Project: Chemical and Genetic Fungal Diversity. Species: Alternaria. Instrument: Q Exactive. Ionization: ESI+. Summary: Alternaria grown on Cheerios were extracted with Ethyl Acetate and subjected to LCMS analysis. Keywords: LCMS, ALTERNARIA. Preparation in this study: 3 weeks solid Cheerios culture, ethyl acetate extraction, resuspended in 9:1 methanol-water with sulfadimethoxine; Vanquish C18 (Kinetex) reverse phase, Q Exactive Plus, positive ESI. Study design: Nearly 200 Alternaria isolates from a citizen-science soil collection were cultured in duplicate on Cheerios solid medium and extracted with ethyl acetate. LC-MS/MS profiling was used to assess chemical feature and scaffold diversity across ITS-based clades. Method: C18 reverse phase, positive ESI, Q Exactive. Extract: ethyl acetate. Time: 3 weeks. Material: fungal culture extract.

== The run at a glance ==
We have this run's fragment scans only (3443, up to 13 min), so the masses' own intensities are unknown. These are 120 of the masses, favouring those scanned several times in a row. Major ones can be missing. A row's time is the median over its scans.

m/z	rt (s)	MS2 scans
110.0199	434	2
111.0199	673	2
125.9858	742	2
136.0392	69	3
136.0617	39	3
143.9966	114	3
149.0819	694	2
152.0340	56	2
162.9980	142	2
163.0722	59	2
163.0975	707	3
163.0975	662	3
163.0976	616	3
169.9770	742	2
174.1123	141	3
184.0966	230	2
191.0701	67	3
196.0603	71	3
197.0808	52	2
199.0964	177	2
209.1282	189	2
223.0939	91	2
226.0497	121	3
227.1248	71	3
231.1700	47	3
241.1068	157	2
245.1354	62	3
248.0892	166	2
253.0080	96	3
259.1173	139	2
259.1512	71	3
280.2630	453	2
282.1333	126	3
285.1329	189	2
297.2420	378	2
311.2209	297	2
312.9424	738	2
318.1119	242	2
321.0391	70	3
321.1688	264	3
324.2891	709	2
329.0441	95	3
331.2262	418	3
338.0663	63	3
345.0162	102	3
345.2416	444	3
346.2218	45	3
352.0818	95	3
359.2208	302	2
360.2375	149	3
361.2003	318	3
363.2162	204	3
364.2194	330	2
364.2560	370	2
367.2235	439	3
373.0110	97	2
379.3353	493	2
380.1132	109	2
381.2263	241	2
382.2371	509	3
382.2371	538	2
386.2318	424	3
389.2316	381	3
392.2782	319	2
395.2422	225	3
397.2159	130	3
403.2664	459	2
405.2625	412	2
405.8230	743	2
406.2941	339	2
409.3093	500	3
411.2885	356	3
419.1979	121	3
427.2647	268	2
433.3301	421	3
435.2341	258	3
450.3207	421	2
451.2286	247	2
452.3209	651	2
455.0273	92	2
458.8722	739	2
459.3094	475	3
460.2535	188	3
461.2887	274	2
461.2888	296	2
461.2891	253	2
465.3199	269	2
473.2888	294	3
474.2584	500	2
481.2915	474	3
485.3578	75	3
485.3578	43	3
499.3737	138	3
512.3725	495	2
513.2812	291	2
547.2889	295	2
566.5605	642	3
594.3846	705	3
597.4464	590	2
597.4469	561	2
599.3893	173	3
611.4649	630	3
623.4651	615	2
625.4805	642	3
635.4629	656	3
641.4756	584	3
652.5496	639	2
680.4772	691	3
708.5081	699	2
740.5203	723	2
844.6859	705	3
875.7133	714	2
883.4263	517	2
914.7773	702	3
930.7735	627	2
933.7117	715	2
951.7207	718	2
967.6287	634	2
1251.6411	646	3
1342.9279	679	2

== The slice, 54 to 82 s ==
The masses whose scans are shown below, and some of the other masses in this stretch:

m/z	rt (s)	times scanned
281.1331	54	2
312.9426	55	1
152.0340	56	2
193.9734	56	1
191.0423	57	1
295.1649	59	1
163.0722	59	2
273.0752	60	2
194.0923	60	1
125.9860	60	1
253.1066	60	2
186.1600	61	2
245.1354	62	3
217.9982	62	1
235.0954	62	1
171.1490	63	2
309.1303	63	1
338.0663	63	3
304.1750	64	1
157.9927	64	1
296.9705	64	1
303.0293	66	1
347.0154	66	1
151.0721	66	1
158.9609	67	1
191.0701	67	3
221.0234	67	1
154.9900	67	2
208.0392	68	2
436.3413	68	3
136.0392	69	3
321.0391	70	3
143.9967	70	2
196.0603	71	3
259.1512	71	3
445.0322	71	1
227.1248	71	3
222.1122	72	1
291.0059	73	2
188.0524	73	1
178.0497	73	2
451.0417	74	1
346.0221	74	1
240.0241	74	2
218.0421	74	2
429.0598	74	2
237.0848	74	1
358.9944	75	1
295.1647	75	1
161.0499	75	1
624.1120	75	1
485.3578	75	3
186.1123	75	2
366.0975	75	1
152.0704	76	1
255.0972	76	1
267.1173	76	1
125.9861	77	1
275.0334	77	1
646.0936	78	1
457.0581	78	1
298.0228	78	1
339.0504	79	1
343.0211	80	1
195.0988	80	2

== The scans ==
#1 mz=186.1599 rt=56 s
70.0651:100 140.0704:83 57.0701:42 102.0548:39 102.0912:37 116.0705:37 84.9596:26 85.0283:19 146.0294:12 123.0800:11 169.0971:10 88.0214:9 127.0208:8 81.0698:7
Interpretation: By mass alone: 102.0912 C5H12NO+, 81.0698 C6H9+, 70.0651 C4H8N+, 57.0701 C4H9+. Commonly read as 70.0651 (proline immonium), though other structures fit. No confident formula. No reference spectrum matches.

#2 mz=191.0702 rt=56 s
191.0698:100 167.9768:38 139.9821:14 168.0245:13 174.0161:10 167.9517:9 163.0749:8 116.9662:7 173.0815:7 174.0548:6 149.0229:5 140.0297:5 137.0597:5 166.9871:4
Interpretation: Ion formula probably C11H11O3+. A better scan would help confirm this.

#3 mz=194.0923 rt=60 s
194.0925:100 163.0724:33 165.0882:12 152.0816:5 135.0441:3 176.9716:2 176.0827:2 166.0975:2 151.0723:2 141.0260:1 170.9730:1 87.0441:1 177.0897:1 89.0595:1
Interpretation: Ion formula C9H12N3O2+; adduct and structure open. A better scan would help confirm this.

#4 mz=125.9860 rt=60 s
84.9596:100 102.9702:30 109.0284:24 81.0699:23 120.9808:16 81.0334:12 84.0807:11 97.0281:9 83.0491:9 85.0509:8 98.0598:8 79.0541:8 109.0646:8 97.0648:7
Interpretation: Probably not a sample metabolite as such: calcium adduct ion, CaC3H4NO2+. Estimated probability 0.65.

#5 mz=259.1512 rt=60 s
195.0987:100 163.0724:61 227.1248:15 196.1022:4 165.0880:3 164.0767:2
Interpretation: Likely formula C9H18N6O3 ([M+H]+, ion C9H19N6O3+). A better scan would help confirm this. Estimated probability 0.87.
Fragment ions:
227.1248 = C8H15N6O2+ (loss of CH4O)
195.0987 = C7H11N6O+
163.0724 = C6H7N6+
Ranked candidates for C9H18N6O3 [M+H]+:
COCNc1nc(NCOC)nc(NCOC)n1: 37%
COCNc1nc(N)nc(N(COC)COC)n1: 20%
something else: 43%

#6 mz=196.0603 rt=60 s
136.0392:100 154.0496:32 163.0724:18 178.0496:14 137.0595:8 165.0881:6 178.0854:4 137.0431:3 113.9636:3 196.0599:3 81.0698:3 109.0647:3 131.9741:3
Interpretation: Likely formula C9H9NO4 ([M+H]+, ion C9H10NO4+). Estimated probability 0.99. Likely class: Benzene and substituted derivatives.
Fragment ions:
196.0599 = C9H10NO4+ (precursor)
178.0496 = C9H8NO3+ (loss of H2O)
154.0496 = C7H8NO3+ (loss of C2H2O)
137.0595 = C8H9O2+ (loss of CHNO2)
136.0392 = C7H6NO2+ (loss of C2H4O2)
Ranked candidates for C9H9NO4 [M+H]+:
4-acetamidosalicylic acid, CC(=O)Nc1ccc(C(=O)O)c(O)c1: 9%
N-Acetyl Mesalazine, CC(=O)Nc1ccc(O)c(C(=O)O)c1: 7%
3-Acetamido-4-hydroxybenzoic acid, CC(=O)Nc1cc(C(=O)O)ccc1O: 3%
something else: 81%

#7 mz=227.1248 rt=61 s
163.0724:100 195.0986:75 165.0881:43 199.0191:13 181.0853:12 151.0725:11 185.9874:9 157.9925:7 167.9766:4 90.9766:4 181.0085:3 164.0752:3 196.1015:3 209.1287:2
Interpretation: Ion formula probably C8H15N6O2+. This ion alone may not settle the call. Estimated probability 0.67.
Fragment ions:
195.0986 = C7H11N6O+ (loss of CH4O)
165.0881 = C6H9N6+ (loss of C2H6O2)
163.0724 = C6H7N6+

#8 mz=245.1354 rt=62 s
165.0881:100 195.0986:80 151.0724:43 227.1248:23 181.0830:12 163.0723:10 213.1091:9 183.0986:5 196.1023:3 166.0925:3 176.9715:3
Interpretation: Likely formula C8H16N6O3 ([M+H]+, ion C8H17N6O3+). Estimated probability 0.70.
Fragment ions:
227.1248 = C8H15N6O2+ (loss of H2O)
213.1091 = C7H13N6O2+ (loss of CH4O)
195.0986 = C7H11N6O+
183.0986 = C6H11N6O+ (loss of C2H6O2)
181.0830 = C6H9N6O+
165.0881 = C6H9N6+
163.0723 = C6H7N6+

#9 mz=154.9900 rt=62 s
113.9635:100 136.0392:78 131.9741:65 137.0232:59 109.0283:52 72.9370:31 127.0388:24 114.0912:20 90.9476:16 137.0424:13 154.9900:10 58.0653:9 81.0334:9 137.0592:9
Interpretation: Probably not a sample metabolite as such: iron adduct ion, FeC4H7N2O+. Estimated probability 0.94.

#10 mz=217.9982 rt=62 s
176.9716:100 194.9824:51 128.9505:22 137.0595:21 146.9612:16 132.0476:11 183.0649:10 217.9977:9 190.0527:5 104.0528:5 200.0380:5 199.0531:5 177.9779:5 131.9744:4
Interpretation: Ion formula probably C6H7ClFNNaO3+. A better scan would help confirm this. Estimated probability 0.71.
Fragment ions:
217.9977 = C6H7ClFNNaO3+ (precursor)
176.9716 = C4H4ClFNaO3+ (loss of C2H3N)
128.9505 = C3ClFNaO+ (loss of C3H7NO2)

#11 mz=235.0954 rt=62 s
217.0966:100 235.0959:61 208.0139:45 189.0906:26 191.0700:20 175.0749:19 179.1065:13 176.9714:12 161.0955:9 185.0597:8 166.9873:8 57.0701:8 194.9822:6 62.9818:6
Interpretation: Ion formula C13H15O4+; adduct and structure open. A better scan would help confirm this.

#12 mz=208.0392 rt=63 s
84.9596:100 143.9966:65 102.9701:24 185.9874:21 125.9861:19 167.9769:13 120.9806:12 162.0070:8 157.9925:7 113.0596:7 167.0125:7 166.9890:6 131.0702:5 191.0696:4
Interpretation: Probably not a sample metabolite as such: calcium adduct ion, CaC7H10N3O2+. Estimated probability 0.63.

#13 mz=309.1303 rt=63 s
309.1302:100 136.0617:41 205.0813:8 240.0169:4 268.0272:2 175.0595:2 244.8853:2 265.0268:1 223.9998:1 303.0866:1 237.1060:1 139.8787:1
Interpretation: Ion formula C14H22NaO6+; adduct and structure open. This ion alone may not settle the call.

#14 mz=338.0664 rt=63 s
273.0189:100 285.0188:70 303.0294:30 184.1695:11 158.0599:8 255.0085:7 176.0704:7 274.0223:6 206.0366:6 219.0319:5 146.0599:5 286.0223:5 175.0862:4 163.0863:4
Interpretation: Likely formula C12H14Cl2N2O4 ([M+NH4]+, ion C12H18Cl2N3O4+). Estimated probability 0.86. Likely class: Benzene and substituted derivatives.
Fragment ions:
303.0294 = C12H13Cl2N2O3+ (loss of H2O + NH3)
285.0188 = C12H11Cl2N2O2+ (loss of 2 H2O + NH3)
273.0189 = C11H11Cl2N2O2+
255.0085 = C11H9Cl2N2O+
219.0319 = C11H8ClN2O+
206.0366 = C11H9ClNO+
176.0704 = C10H10NO2+
175.0862 = C10H11N2O+
158.0599 = C10H8NO+
146.0599 = C9H8NO+
Ranked candidates for C12H14Cl2N2O4 [M+NH4]+:
NC(=O)c1ccc(C(O)C(CO)NC(=O)C(Cl)Cl)cc1: 18%
O=CNc1ccc(C(O)C(CO)NC(=O)C(Cl)Cl)cc1 (in silico): 12%
something else: 70%

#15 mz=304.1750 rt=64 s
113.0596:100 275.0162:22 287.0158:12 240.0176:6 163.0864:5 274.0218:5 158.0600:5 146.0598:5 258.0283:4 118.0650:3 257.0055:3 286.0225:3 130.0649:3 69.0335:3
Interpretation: [M+NH4]+ of C14H22O6, probably C=C(C)C(=O)OCCOCCOCCOC(=O)C(=C)C. Estimated probability 0.72. Likely class: Carboxylic acids and derivatives.
Fragment ions:
158.0600 = C10H8NO+
113.0596 = C6H9O2+ (loss of C8H17NO4)
Ranked candidates for C14H22O6 [M+NH4]+:
C=C(C)C(=O)OCCOCCOCCOC(=O)C(=C)C: 72%
something else: 28%

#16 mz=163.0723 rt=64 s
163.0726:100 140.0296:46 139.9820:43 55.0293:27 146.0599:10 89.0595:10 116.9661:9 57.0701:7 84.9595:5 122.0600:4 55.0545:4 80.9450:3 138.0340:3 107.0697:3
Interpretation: By mass alone: 122.0600 C7H8NO+, 107.0697 C4H11O3+, 89.0595 C4H9O2+, 57.0701 C4H9+, 55.0545 C4H7+, 55.0293 C2H3N2+. Commonly read as 89.0595 (polyethylene glycol unit), though other structures fit. No confident formula. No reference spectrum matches.

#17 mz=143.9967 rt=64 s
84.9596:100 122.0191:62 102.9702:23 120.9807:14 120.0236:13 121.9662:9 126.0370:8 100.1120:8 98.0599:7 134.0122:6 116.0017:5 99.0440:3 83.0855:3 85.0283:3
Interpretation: No confident formula. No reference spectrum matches.

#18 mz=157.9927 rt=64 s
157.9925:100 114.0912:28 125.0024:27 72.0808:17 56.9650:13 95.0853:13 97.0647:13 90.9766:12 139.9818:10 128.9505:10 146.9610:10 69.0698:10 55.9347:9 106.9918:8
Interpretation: Losses from the precursor: H2O to 139.9818. No confident formula. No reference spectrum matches.

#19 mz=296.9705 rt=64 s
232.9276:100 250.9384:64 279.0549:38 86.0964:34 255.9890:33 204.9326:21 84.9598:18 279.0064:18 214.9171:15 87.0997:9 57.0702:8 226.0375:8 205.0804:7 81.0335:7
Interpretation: Likely inorganic or metal-containing ion. A better scan would help confirm this. Estimated probability 0.78.

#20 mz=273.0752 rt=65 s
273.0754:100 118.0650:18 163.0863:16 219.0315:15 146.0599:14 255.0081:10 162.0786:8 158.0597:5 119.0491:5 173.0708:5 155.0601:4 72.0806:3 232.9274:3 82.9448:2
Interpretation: Probably not a sample metabolite as such: calcium adduct ion, CaC9H17N2O5+. Estimated probability 0.50.

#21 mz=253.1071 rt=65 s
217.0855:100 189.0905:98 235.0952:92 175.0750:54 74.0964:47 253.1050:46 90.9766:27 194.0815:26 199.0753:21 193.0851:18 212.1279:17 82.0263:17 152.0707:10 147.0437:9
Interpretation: Likely formula C13H16O5 ([M+H]+, ion C13H17O5+). Estimated probability 0.85.
Fragment ions:
253.1050 = C13H17O5+ (precursor)
235.0952 = C13H15O4+ (loss of H2O)
217.0855 = C13H13O3+ (loss of 2 H2O)
199.0753 = C13H11O2+ (loss of 3 H2O)
193.0851 = C11H13O3+ (loss of C2H4O2)
189.0905 = C12H13O2+ (loss of CH2O2 + H2O)
175.0750 = C11H11O2+ (loss of C2H6O3)
147.0437 = C9H7O2+ (loss of C4H10O3)

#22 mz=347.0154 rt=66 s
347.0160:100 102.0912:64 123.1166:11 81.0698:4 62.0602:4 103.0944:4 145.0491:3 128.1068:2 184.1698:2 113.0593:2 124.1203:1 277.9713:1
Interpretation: By mass alone: 123.1166 C9H15+, 102.0912 C5H12NO+, 81.0698 C6H9+, 62.0602 C2H8NO+. No confident formula. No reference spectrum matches.

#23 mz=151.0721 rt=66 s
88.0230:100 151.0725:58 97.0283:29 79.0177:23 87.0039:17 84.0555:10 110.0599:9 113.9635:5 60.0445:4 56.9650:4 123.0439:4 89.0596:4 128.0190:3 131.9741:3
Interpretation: By mass alone: 110.0599 C6H8NO+, 84.0555 C3H6N3+, 79.0177 C5H3O+. No confident formula. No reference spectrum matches.

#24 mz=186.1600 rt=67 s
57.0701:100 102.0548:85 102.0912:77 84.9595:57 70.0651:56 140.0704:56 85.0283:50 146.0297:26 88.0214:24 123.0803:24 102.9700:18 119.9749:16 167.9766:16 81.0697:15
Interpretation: By mass alone: 102.0912 C5H12NO+, 81.0697 C6H9+, 70.0651 C4H8N+, 57.0701 C4H9+. Commonly read as 70.0651 (proline immonium), though other structures fit. No confident formula. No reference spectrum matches.

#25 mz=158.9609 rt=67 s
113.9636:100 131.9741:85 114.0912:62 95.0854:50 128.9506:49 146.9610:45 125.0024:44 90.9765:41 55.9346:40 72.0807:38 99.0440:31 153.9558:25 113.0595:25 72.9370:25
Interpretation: Probably not a sample metabolite as such: iron adduct ion, FeC3H5NO3+. Estimated probability 0.96.

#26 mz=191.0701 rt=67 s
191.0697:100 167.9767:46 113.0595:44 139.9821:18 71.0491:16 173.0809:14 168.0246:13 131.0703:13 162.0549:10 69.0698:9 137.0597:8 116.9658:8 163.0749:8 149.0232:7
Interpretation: Ion formula C11H11O3+; adduct and structure open. A better scan would help confirm this.

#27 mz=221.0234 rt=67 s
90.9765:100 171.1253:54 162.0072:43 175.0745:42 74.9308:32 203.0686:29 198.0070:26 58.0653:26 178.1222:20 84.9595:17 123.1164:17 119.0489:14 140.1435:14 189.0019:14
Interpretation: By mass alone: 58.0653 C3H8N+. No confident formula. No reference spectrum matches.

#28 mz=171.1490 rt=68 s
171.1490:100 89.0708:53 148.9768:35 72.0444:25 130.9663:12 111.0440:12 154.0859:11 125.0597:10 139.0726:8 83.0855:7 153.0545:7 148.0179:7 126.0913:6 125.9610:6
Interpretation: [M+H]+ of C9H18N2O; best candidate, uncertain: 3-Cyclohexyl-1,1-dimethylurea, CN(C)C(=O)NC1CCCCC1.

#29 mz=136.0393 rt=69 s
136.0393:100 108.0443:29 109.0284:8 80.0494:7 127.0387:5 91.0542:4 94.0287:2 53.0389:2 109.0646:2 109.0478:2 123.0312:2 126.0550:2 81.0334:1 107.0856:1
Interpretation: Ion formula C7H6NO2+; adduct and structure open. Estimated probability 0.98.
Fragment ions:
136.0393 = C7H6NO2+ (precursor)
109.0284 = C6H5O2+ (loss of HCN)
108.0443 = C6H6NO+ (loss of CO)
94.0287 = C5H4NO+ (loss of C2H2O)
81.0334 = C5H5O+ (loss of C2HNO)
80.0494 = C5H6N+ (loss of C2O2)
53.0389 = C4H5+ (loss of C3HNO2)

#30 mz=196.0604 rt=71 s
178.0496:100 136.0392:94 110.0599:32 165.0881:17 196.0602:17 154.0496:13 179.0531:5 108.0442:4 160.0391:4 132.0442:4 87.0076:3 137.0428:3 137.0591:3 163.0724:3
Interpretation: Ion formula C9H10NO4+; adduct and structure open. Estimated probability 1.00.
Fragment ions:
196.0602 = C9H10NO4+ (precursor)
178.0496 = C9H8NO3+ (loss of H2O)
160.0391 = C9H6NO2+ (loss of 2 H2O)
154.0496 = C7H8NO3+ (loss of C2H2O)
136.0392 = C7H6NO2+ (loss of C2H4O2)
110.0599 = C6H8NO+ (loss of C3H2O3)
108.0442 = C6H6NO+ (loss of C3H4O3)

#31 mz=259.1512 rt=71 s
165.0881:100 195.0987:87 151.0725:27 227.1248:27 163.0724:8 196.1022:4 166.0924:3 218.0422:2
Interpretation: Likely formula C9H18N6O3 ([M+H]+, ion C9H19N6O3+). Estimated probability 0.97. Likely class: Triazines.
Fragment ions:
227.1248 = C8H15N6O2+ (loss of CH4O)
195.0987 = C7H11N6O+
165.0881 = C6H9N6+
163.0724 = C6H7N6+
Ranked candidates for C9H18N6O3 [M+H]+:
COCNc1nc(NCOC)nc(NCOC)n1: 45%
COCNc1nc(N)nc(N(COC)COC)n1: 24%
something else: 31%

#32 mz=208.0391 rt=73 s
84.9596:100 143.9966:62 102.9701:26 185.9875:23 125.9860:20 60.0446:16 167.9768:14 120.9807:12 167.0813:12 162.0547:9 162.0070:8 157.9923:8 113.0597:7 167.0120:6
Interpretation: Probably not a sample metabolite as such: calcium adduct ion, CaC7H10N3O2+. Estimated probability 0.63.

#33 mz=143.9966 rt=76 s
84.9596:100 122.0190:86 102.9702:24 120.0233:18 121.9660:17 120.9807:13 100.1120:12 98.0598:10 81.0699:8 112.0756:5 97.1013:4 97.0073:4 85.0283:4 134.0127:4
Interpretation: No confident formula. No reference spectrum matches.

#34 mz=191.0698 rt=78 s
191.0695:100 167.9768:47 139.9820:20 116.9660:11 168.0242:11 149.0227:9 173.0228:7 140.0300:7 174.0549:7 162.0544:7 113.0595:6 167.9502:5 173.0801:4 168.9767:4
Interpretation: Ion formula probably C11H11O3+. A better scan would help confirm this.

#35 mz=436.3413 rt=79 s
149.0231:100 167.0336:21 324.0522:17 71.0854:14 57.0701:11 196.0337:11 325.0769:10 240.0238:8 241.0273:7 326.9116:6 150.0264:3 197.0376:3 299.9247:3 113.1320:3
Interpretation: Ion formula C26H46NO4+; adduct and structure open. A better scan would help confirm this. Estimated probability 0.91.
Fragment ions:
167.0336 = C8H7O4+
149.0231 = C8H5O3+
71.0854 = C5H11+
57.0701 = C4H9+
Ranked candidates for C26H42O4 [M+NH4]+:
Dinonyl phthalate, CCCCCCCCCOC(=O)c1ccccc1C(=O)OCCCCCCCCC: 7%
Octyl decyl phthalate, CCCCCCCCCCOC(=O)c1ccccc1C(=O)OCCCCCCCC: 3%
something else: 90%

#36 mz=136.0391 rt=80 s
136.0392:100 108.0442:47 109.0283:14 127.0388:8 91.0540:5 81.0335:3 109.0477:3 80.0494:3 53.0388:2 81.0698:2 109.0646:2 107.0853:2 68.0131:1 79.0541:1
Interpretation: Ion formula C7H6NO2+; adduct and structure open. Estimated probability 0.98.
Fragment ions:
136.0392 = C7H6NO2+ (precursor)
109.0283 = C6H5O2+ (loss of HCN)
108.0442 = C6H6NO+ (loss of CO)
81.0335 = C5H5O+ (loss of C2HNO)
80.0494 = C5H6N+ (loss of C2O2)
53.0388 = C4H5+ (loss of C3HNO2)

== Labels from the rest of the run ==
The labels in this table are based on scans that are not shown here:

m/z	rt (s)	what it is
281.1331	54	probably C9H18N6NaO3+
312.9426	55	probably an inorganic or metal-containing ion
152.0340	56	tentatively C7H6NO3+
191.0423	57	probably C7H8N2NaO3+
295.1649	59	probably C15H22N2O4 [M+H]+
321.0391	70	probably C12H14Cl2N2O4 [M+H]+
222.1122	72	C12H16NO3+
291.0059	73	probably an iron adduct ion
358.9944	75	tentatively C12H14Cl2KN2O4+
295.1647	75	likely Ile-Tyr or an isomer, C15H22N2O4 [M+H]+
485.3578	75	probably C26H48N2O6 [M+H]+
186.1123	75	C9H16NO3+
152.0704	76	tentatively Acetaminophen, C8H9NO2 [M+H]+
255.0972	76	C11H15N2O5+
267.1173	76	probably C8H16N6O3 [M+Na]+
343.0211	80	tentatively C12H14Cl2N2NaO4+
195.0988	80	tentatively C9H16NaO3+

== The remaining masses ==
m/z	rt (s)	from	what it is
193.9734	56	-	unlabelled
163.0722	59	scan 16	unlabelled
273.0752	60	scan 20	probably a calcium adduct ion
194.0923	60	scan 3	probably C9H12N3O2+
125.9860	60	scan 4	probably a calcium adduct ion
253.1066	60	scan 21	probably C13H16O5 [M+H]+
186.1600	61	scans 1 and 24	unlabelled
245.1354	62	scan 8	probably C8H16N6O3 [M+H]+
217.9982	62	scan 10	tentatively C6H7ClFNNaO3+
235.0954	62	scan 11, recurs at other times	probably C13H15O4+ (perhaps background, or a peak's tail)
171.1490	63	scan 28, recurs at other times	tentatively 3-Cyclohexyl-1,1-dimethylurea, C9H18N2O [M+H]+ (perhaps background, or a peak's tail)
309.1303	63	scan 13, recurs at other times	probably C14H22NaO6+ (perhaps background, or a peak's tail)
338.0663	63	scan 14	probably C12H14Cl2N2O4 [M+NH4]+
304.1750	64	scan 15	likely C=C(C)C(=O)OCCOCCOCCOC(=O)C(=C)C, C14H22O6 [M+NH4]+, usually a lab contaminant
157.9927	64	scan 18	unlabelled
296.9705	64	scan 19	probably an inorganic or metal-containing ion
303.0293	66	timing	probably [M+H-H2O]+ of the molecule that gives 338.0663 (C12H14Cl2N2O4)
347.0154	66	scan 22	unlabelled
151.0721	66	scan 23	unlabelled
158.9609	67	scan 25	probably an iron adduct ion
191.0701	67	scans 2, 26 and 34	tentatively C11H11O3+
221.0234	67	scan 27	unlabelled
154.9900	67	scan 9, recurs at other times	probably an iron adduct ion (perhaps background, or a peak's tail)
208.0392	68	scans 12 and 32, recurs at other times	probably a calcium adduct ion (perhaps background, or a peak's tail)
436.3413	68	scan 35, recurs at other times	probably C26H46NO4+ (perhaps background, or a peak's tail)
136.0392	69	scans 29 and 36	C7H6NO2+
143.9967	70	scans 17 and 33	unlabelled
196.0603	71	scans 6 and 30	probably C9H9NO4 [M+H]+
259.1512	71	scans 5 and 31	probably C9H18N6O3 [M+H]+
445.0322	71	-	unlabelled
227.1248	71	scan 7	tentatively C8H15N6O2+
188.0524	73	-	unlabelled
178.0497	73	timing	probably [M+H-H2O]+ of the molecule that gives 196.0603 (C9H9NO4)
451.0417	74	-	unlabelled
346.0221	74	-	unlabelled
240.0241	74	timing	probably [M+2Na-H]+ of the molecule that gives 196.0603 (C9H9NO4)
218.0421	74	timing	probably [M+Na]+ of the molecule that gives 196.0603 (C9H9NO4)
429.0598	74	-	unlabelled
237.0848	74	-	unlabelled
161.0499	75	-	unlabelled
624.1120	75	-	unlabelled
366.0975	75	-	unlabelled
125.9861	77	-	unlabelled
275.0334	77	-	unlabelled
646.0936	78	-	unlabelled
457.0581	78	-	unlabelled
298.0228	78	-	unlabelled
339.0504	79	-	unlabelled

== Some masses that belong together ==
- At 63 s, 2 masses probably come from one molecule, C12H14Cl2N2O4: 338.0663 [M+NH4]+ and 303.0293 [M+H-H2O]+.
- At 71 s, 4 masses probably come from one molecule, C9H9NO4: 196.0603 [M+H]+, 218.0421 [M+Na]+, 178.0497 [M+H-H2O]+ and 240.0241 [M+2Na-H]+.